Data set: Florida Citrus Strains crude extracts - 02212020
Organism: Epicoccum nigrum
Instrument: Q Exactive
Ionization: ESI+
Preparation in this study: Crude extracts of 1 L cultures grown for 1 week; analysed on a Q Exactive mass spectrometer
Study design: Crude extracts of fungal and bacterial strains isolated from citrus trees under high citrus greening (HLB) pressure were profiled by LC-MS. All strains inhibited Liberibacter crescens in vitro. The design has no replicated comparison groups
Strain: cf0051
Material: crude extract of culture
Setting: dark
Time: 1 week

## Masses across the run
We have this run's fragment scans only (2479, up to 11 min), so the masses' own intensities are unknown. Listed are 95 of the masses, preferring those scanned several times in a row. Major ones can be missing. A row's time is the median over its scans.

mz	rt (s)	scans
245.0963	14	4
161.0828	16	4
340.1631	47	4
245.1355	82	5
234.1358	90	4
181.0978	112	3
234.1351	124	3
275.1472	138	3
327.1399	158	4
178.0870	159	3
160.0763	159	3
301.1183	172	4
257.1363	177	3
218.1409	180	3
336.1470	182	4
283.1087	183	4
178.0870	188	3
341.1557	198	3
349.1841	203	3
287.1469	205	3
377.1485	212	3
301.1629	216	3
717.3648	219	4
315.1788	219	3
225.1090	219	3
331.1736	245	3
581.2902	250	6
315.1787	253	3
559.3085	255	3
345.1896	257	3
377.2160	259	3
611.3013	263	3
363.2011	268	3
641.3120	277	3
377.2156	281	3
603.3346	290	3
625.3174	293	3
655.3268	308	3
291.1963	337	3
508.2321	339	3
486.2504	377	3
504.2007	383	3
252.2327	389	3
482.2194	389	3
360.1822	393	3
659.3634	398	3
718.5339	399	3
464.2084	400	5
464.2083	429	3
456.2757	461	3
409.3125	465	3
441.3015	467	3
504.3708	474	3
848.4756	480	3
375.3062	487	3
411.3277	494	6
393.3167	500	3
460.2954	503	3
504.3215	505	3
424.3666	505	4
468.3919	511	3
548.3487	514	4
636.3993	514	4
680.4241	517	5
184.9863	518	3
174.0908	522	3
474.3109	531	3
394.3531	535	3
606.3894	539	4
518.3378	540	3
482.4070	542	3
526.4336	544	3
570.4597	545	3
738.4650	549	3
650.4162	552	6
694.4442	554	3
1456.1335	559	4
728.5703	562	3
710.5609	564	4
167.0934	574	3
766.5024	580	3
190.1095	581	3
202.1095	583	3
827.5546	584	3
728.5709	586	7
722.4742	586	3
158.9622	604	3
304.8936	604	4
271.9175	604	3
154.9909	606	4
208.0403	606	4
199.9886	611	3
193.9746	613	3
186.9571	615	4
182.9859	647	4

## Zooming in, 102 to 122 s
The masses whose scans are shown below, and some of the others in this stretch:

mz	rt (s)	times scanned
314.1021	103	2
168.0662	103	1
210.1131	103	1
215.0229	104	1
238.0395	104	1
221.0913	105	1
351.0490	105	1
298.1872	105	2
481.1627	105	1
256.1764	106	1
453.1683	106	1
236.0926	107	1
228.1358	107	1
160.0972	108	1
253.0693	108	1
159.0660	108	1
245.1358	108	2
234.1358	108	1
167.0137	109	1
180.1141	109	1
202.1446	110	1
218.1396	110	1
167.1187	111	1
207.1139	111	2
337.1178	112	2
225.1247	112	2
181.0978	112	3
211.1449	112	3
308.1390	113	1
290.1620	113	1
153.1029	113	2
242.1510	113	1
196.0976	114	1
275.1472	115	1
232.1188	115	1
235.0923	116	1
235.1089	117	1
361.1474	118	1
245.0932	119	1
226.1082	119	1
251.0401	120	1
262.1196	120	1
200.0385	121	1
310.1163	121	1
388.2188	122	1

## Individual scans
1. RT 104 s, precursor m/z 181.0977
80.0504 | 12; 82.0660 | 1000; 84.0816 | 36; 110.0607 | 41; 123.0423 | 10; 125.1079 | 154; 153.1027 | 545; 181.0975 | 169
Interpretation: The ion is C9H13N2O2+. Another ion of the same compound would help confirm this.
Assigned peaks:
  m/z 181.0975 precursor
  m/z 153.1027 C8H13N2O+ (CO lost)
  m/z 125.1079 C7H13N2+ (C2O2 lost)
  m/z 110.0607 C6H8NO+ (C3H5NO lost)
  m/z 82.0660 C5H8N+ (C4H5NO2 lost)

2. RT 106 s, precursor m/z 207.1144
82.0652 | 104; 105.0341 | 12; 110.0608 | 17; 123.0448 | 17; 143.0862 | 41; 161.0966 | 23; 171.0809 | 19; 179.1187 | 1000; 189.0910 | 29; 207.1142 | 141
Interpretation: The ion is C11H15N2O2+.
Assigned peaks:
  m/z 207.1142 precursor
  m/z 179.1187 C10H15N2O+ (CO lost)
  m/z 82.0652 C5H8N+
Structure candidates for C11H16N2O3 [M+H-H2O]+, most likely first:
  O=C(O)C1CCCN1C(=O)C1=NCCCC1 (in silico), p=13%
  something else, p=87%

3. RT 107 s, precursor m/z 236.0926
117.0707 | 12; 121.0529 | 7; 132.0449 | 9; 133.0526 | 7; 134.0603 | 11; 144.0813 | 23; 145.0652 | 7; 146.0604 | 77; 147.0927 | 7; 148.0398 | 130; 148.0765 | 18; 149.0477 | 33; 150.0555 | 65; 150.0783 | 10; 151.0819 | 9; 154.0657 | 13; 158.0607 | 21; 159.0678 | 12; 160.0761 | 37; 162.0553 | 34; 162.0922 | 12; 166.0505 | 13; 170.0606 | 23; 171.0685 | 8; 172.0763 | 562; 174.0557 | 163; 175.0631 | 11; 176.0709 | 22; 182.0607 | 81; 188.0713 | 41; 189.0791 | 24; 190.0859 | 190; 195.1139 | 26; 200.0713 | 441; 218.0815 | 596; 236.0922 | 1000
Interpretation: C12H14NO4+; most likely C12H13NO4 as [M+H]+. No structure assigned.
Assigned peaks:
  m/z 236.0922 precursor
  m/z 218.0815 C12H12NO3+ (H2O lost)
  m/z 200.0713 C12H10NO2+ (2 H2O lost)
  m/z 188.0713 C11H10NO2+ (CH4O2 lost)
  m/z 182.0607 C12H8NO+ (3 H2O lost)
  m/z 174.0557 C10H8NO2+ (C2H6O2 lost)
  m/z 172.0763 C11H10NO+ (CH2O2 + H2O lost)
  m/z 162.0553 C9H8NO2+ (C3H6O2 lost)
  m/z 160.0761 C10H10NO+ (C2H4O3 lost)
  m/z 150.0555 C8H8NO2+ (C4H6O2 lost)
  m/z 148.0398 C8H6NO2+ (C4H8O2 lost)
  m/z 146.0604 C9H8NO+ (C3H6O3 lost)

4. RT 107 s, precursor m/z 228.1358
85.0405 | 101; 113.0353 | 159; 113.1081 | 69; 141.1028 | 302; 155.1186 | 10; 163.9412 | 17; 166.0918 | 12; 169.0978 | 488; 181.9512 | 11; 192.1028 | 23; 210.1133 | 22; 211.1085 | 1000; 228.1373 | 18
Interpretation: C10H18N3O3+; most likely C10H17N3O3 as [M+H]+. No structure assigned. Class: Carboxylic acids and derivatives.
Assigned peaks:
  m/z 228.1373 precursor
  m/z 211.1085 C10H15N2O3+ (NH3 lost)
  m/z 169.0978 C8H13N2O2+ (C2H5NO lost)
  m/z 141.1028 C7H13N2O+ (C3H5NO2 lost)
  m/z 113.1081 C6H13N2+
  m/z 113.0353 C4H5N2O2+
  m/z 85.0405 C3H5N2O+
Structure candidates for C10H17N3O3 [M+H]+, most likely first:
  Cordycedipeptide A, CCC(C)C1NC(=O)C(CC(N)=O)NC1=O, p=30%
  CC(C)CC1NC(=O)C(CC(N)=O)NC1=O, p=20%
  something else, p=50%

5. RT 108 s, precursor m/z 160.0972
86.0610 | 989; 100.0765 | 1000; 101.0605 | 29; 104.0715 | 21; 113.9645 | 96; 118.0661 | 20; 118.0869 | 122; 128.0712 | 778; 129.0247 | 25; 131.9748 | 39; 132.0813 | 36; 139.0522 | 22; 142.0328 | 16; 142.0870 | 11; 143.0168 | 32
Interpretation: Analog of N-butyrylglycine (CCCC(=O)NCC(=O)O); mass difference +14.0157, +CH2. Likely C7H13NO3, observed as [M+H]+. The link is tentative.
Assigned peaks:
  m/z 142.0870 C7H12NO2+ (H2O lost)
  m/z 128.0712 C6H10NO2+ (CH4O lost)
  m/z 118.0869 C5H12NO2+ (C2H2O lost)
  m/z 104.0715 C4H10NO2+ (C3H4O lost)
  m/z 101.0605 C5H9O2+ (C2H5NO lost)
  m/z 100.0765 C5H10NO+ (C2H4O2 lost)
  m/z 86.0610 C4H8NO+ (C3H6O2 lost)

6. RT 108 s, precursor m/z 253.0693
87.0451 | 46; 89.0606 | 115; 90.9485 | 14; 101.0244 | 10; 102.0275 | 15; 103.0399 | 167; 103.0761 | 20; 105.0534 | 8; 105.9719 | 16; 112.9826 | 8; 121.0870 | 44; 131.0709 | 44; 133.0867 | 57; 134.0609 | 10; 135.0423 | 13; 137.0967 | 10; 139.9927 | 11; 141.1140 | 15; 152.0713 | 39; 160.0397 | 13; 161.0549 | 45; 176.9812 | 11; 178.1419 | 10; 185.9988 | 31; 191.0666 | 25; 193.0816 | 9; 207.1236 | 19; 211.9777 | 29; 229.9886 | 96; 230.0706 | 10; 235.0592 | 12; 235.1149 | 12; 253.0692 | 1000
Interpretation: Ion formula probably C10H14NaO6+.
Assigned peaks:
  m/z 253.0692 precursor
  m/z 235.0592 C10H12NaO5+ (H2O lost)
  m/z 135.0423 C6H8NaO2+
  m/z 133.0867 C6H13O3+
  m/z 131.0709 C6H11O3+
  m/z 103.0761 C5H11O2+
  m/z 103.0399 C4H7O3+
  m/z 101.0244 C4H5O3+
  m/z 89.0606 C4H9O2+
  m/z 87.0451 C4H7O2+

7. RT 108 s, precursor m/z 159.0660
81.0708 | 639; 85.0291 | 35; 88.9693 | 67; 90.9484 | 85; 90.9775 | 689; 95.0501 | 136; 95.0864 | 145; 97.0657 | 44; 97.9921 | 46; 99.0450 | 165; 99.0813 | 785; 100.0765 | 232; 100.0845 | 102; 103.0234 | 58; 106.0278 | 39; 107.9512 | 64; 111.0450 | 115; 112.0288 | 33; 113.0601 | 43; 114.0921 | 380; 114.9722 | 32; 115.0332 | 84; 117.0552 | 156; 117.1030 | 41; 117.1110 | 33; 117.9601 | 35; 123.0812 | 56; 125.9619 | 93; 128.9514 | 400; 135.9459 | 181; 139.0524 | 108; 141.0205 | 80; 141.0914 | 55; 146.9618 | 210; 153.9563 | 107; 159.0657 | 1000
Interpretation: C7H11O4+; most likely C7H10O4 as [M+H]+. No structure assigned.

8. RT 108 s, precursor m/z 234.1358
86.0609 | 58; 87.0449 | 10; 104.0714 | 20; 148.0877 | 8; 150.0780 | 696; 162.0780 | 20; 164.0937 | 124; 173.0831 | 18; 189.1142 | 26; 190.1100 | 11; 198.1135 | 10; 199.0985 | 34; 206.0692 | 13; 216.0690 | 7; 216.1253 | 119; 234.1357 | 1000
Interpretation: C11H16N5O+; most likely C11H15N5O as [M+H]+. No structure assigned.
Assigned peaks:
  m/z 234.1357 precursor
  m/z 216.1253 C11H14N5+ (H2O lost)
  m/z 199.0985 C11H11N4+ (H2O + NH3 lost)
  m/z 164.0937 C7H10N5+ (C4H6O lost)
  m/z 150.0780 C6H8N5+ (C5H8O lost)
  m/z 86.0609 C4H8NO+

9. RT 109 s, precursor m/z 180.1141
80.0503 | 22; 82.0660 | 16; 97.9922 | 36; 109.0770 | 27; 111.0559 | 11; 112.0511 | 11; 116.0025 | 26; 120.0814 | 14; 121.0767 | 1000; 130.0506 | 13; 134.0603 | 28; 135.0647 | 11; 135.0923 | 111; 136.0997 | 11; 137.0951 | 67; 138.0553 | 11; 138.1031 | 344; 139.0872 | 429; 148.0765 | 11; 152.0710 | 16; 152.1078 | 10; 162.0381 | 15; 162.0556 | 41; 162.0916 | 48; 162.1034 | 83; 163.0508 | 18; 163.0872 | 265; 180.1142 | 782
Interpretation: The ion is C9H14N3O+.
Assigned peaks:
  m/z 180.1142 precursor
  m/z 163.0872 C9H11N2O+ (NH3 lost)
  m/z 162.1034 C9H12N3+ (H2O lost)
  m/z 139.0872 C7H11N2O+ (C2H3N lost)
  m/z 138.1031 C7H12N3+ (C2H2O lost)
  m/z 135.0923 C8H11N2+ (CH3NO lost)
  m/z 121.0767 C7H9N2+ (C2H5NO lost)

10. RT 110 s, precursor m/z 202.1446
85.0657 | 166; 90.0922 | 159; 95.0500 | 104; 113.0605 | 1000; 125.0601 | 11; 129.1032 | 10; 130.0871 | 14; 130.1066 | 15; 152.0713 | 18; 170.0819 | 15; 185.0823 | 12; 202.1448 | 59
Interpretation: The ion is C10H20NO3+.
Assigned peaks:
  m/z 202.1448 precursor
  m/z 113.0605 C6H9O2+ (C4H11NO lost)
  m/z 95.0500 C6H7O+
  m/z 90.0922 C4H12NO+
  m/z 85.0657 C5H9O+
Structure candidates for C10H19NO3 [M+H]+, most likely first:
  CC(=O)CCCC(=O)OCC(C)(C)N (in silico), p=7%
  CC(=CC(=O)NCCCCO)CCO (in silico), p=4%
  something else, p=89%

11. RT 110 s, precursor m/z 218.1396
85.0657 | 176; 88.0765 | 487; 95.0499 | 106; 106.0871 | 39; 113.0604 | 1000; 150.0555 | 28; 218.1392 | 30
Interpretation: The ion is C10H20NO4+.
Assigned peaks:
  m/z 218.1392 precursor
  m/z 113.0604 C6H9O2+
  m/z 95.0499 C6H7O+
  m/z 88.0765 C4H10NO+
  m/z 85.0657 C5H9O+

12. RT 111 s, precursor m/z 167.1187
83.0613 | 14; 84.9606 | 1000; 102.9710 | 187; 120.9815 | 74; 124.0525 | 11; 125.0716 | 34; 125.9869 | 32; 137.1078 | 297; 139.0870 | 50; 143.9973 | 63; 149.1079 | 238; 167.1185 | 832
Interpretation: The ion is C9H15N2O+. A better scan would help confirm this.

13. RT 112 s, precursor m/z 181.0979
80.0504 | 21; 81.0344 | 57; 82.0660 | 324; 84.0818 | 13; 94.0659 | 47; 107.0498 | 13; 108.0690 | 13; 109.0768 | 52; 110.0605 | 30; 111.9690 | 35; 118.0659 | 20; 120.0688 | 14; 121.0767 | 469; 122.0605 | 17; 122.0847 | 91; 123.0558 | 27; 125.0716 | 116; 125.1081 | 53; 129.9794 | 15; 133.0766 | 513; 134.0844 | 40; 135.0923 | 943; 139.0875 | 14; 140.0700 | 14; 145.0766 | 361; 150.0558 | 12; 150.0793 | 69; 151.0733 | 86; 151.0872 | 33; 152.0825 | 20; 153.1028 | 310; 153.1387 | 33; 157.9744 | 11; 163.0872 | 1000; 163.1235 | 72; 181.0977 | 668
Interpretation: The ion is C9H13N2O2+.
Assigned peaks:
  m/z 181.0977 precursor
  m/z 163.0872 C9H11N2O+ (H2O lost)
  m/z 153.1028 C8H13N2O+ (CO lost)
  m/z 145.0766 C9H9N2+ (2 H2O lost)
  m/z 135.0923 C8H11N2+ (CH2O2 lost)
  m/z 133.0766 C8H9N2+ (CH4O2 lost)
  m/z 125.1081 C7H13N2+ (C2O2 lost)
  m/z 125.0716 C6H9N2O+ (C3H4O lost)
  m/z 121.0767 C7H9N2+ (C2H4O2 lost)
  m/z 109.0768 C6H9N2+ (C3H4O2 lost)
  m/z 94.0659 C6H8N+ (C3H5NO2 lost)
  m/z 82.0660 C5H8N+ (C4H5NO2 lost)
  m/z 81.0344 C5H5O+

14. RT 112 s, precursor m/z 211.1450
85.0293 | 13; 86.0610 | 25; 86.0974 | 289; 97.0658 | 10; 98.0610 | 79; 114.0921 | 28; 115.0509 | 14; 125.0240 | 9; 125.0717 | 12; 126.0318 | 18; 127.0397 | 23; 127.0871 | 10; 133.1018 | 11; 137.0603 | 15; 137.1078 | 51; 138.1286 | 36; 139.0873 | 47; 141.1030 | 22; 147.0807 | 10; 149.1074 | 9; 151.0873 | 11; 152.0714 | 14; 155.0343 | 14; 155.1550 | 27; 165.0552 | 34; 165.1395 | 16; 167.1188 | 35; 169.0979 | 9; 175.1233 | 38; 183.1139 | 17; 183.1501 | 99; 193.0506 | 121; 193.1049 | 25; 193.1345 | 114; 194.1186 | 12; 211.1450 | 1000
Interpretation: C11H19N2O2+; most likely C11H18N2O2 as [M+H]+. No structure assigned.
Assigned peaks:
  m/z 211.1450 precursor
  m/z 194.1186 C11H16NO2+ (NH3 lost)
  m/z 193.1345 C11H17N2O+ (H2O lost)
  m/z 183.1501 C10H19N2O+ (CO lost)
  m/z 183.1139 C9H15N2O2+ (C2H4 lost)
  m/z 175.1233 C11H15N2+ (2 H2O lost)
  m/z 167.1188 C9H15N2O+ (C2H4O lost)
  m/z 165.1395 C10H17N2+ (CH2O2 lost)
  m/z 155.1550 C9H19N2+ (C2O2 lost)
  m/z 152.0714 C8H10NO2+ (C3H9N lost)
  m/z 141.1030 C7H13N2O+ (C4H6O lost)
  m/z 139.0873 C7H11N2O+ (C4H8O lost)
  m/z 138.1286 C9H16N+ (C2H3NO2 lost)
  m/z 137.1078 C8H13N2+ (C3H6O2 lost)
  m/z 137.0603 C8H9O2+ (C3H10N2 lost)
  m/z 125.0717 C6H9N2O+ (C5H10O lost)
  m/z 115.0509 C4H7N2O2+ (C7H12 lost)
  m/z 114.0921 C6H12NO+ (C5H7NO lost)
  m/z 98.0610 C5H8NO+
  m/z 86.0974 C5H12N+
  m/z 86.0610 C4H8NO+
  m/z 85.0293 C4H5O2+
Structure candidates for C11H18N2O2 [M+H]+, most likely first:
  Cyclo(proline-leucine), CC(C)CC1NC(=O)C2CCCN2C1=O, p=44%
  CC(C)CC1C(=O)NC2CCCC(=O)N21, p=4%
  CCCCC1NC(=O)C2CCCN2C1=O, p=3%
  something else, p=49%

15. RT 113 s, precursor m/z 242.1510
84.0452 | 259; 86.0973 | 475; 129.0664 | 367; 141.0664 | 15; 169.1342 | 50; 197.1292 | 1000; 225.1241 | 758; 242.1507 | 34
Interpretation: Tentatively CC(C)CC1NC(=O)C(CCC(N)=O)NC1=O or a related isomer (C11H19N3O3, [M+H]+).
Assigned peaks:
  m/z 242.1507 precursor
  m/z 225.1241 C11H17N2O3+ (NH3 lost)
  m/z 197.1292 C10H17N2O2+ (CH3NO lost)
  m/z 169.1342 C9H17N2O+ (C2H3NO2 lost)
  m/z 129.0664 C5H9N2O2+
  m/z 86.0973 C5H12N+
  m/z 84.0452 C4H6NO+

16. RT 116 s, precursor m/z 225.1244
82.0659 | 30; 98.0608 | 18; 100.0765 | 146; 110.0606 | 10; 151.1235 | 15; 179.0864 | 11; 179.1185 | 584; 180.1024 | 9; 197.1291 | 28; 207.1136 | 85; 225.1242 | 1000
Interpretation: Comes out with scan 15, and together they fit one molecule, C11H19N3O3, as [M+H]+ there and [M+H-NH3]+ here. That would make the ion C11H17N2O3+.
Assigned peaks:
  m/z 225.1242 precursor
  m/z 207.1136 C11H15N2O2+ (H2O lost)
  m/z 197.1291 C10H17N2O2+ (CO lost)
  m/z 179.1185 C10H15N2O+ (CH2O2 lost)
  m/z 100.0765 C5H10NO+
  m/z 82.0659 C5H8N+

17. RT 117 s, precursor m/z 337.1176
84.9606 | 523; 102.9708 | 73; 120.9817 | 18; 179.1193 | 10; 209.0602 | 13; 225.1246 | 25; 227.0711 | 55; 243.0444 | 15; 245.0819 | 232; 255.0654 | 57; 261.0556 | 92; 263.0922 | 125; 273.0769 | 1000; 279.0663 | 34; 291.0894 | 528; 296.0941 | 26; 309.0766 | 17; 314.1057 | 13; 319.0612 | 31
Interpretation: Reads as calcium adduct ion (CaC12H25O8+).

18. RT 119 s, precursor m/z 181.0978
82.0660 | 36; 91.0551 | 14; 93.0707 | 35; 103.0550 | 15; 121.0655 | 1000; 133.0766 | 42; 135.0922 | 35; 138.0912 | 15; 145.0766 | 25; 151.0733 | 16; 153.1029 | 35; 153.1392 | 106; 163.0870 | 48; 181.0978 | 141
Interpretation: The ion is C9H13N2O2+.
Assigned peaks:
  m/z 181.0978 precursor
  m/z 163.0870 C9H11N2O+ (H2O lost)
  m/z 133.0766 C8H9N2+ (CH4O2 lost)
  m/z 121.0655 C8H9O+ (CH4N2O lost)

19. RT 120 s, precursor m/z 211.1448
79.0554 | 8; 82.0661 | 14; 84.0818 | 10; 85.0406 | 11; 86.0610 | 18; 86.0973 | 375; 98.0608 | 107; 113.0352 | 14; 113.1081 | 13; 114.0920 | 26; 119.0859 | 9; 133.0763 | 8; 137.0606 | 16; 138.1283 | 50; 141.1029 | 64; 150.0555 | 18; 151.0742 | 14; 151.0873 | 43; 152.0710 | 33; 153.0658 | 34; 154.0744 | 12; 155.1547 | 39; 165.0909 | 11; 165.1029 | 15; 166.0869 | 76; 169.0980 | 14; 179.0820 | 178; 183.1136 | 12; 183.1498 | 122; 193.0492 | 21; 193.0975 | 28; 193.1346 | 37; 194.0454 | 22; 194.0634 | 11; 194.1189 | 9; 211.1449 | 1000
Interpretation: C11H19N2O2+; most likely C11H18N2O2 as [M+H]+. No structure assigned.
Assigned peaks:
  m/z 211.1449 precursor
  m/z 193.1346 C11H17N2O+ (H2O lost)
  m/z 183.1498 C10H19N2O+ (CO lost)
  m/z 166.0869 C9H12NO2+ (C2H7N lost)
  m/z 155.1547 C9H19N2+ (C2O2 lost)
  m/z 153.0658 C7H9N2O2+ (C4H10 lost)
  m/z 152.0710 C8H10NO2+ (C3H9N lost)
  m/z 151.0873 C8H11N2O+ (C3H8O lost)
  m/z 141.1029 C7H13N2O+ (C4H6O lost)
  m/z 138.1283 C9H16N+ (C2H3NO2 lost)
  m/z 137.0606 C8H9O2+ (C3H10N2 lost)
  m/z 114.0920 C6H12NO+ (C5H7NO lost)
  m/z 98.0608 C5H8NO+
  m/z 86.0973 C5H12N+
  m/z 86.0610 C4H8NO+
Structure candidates for C11H18N2O2 [M+H]+, most likely first:
  Cyclo(proline-leucine), CC(C)CC1NC(=O)C2CCCN2C1=O, p=44%
  CC(C)CC1C(=O)NC2CCCC(=O)N21, p=4%
  3-(2-methylpropyl)-6-propan-2-ylidenepiperazine-2,5-dione, CC(C)=C1NC(=O)C(CC(C)C)NC1=O, p=3%
  something else, p=49%

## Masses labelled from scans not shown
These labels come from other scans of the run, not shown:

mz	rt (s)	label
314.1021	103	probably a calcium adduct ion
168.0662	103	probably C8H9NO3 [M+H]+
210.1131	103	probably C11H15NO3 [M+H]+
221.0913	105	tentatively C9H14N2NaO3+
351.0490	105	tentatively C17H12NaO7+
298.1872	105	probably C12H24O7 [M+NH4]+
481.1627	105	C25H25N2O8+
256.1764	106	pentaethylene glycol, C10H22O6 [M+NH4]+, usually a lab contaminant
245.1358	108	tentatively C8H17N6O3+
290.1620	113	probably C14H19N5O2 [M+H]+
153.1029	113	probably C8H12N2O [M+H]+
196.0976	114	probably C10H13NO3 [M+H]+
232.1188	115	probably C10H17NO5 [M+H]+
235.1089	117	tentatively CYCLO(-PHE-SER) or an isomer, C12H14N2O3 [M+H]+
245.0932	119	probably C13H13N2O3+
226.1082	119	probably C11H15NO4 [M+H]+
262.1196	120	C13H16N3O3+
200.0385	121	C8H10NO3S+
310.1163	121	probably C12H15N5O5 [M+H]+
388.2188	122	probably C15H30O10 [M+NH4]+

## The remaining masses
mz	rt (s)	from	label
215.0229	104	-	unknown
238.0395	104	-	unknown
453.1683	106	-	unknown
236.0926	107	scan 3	probably C12H13NO4 [M+H]+
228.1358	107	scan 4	probably C10H17N3O3 [M+H]+
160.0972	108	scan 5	probably C7H13NO3 [M+H]+
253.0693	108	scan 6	tentatively C10H14NaO6+
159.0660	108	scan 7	probably C7H10O4 [M+H]+
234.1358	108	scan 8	probably C11H15N5O [M+H]+
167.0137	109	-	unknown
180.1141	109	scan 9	C9H14N3O+
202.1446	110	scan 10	C10H20NO3+
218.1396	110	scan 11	C10H20NO4+
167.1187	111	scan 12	probably C9H15N2O+
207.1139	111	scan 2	C11H15N2O2+
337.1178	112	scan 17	probably a calcium adduct ion
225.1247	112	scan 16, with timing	probably [M+H-NH3]+ of the molecule that gives 242.1510 (tentatively CC(C)CC1NC(=O)C(CCC(N)=O)NC1=O or an isomer)
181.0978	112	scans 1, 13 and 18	probably C9H13N2O2+
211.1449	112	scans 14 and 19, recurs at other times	probably C11H18N2O2 [M+H]+ (perhaps background, or a peak's tail)
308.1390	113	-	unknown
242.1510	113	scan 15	tentatively CC(C)CC1NC(=O)C(CCC(N)=O)NC1=O or an isomer, C11H19N3O3 [M+H]+
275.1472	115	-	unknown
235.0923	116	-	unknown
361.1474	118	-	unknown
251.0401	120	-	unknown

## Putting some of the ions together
- At 113 s, 2 masses probably come from one molecule, tentatively CC(C)CC1NC(=O)C(CCC(N)=O)NC1=O or an isomer (C11H19N3O3): 242.1510 [M+H]+ and 225.1247 [M+H-NH3]+.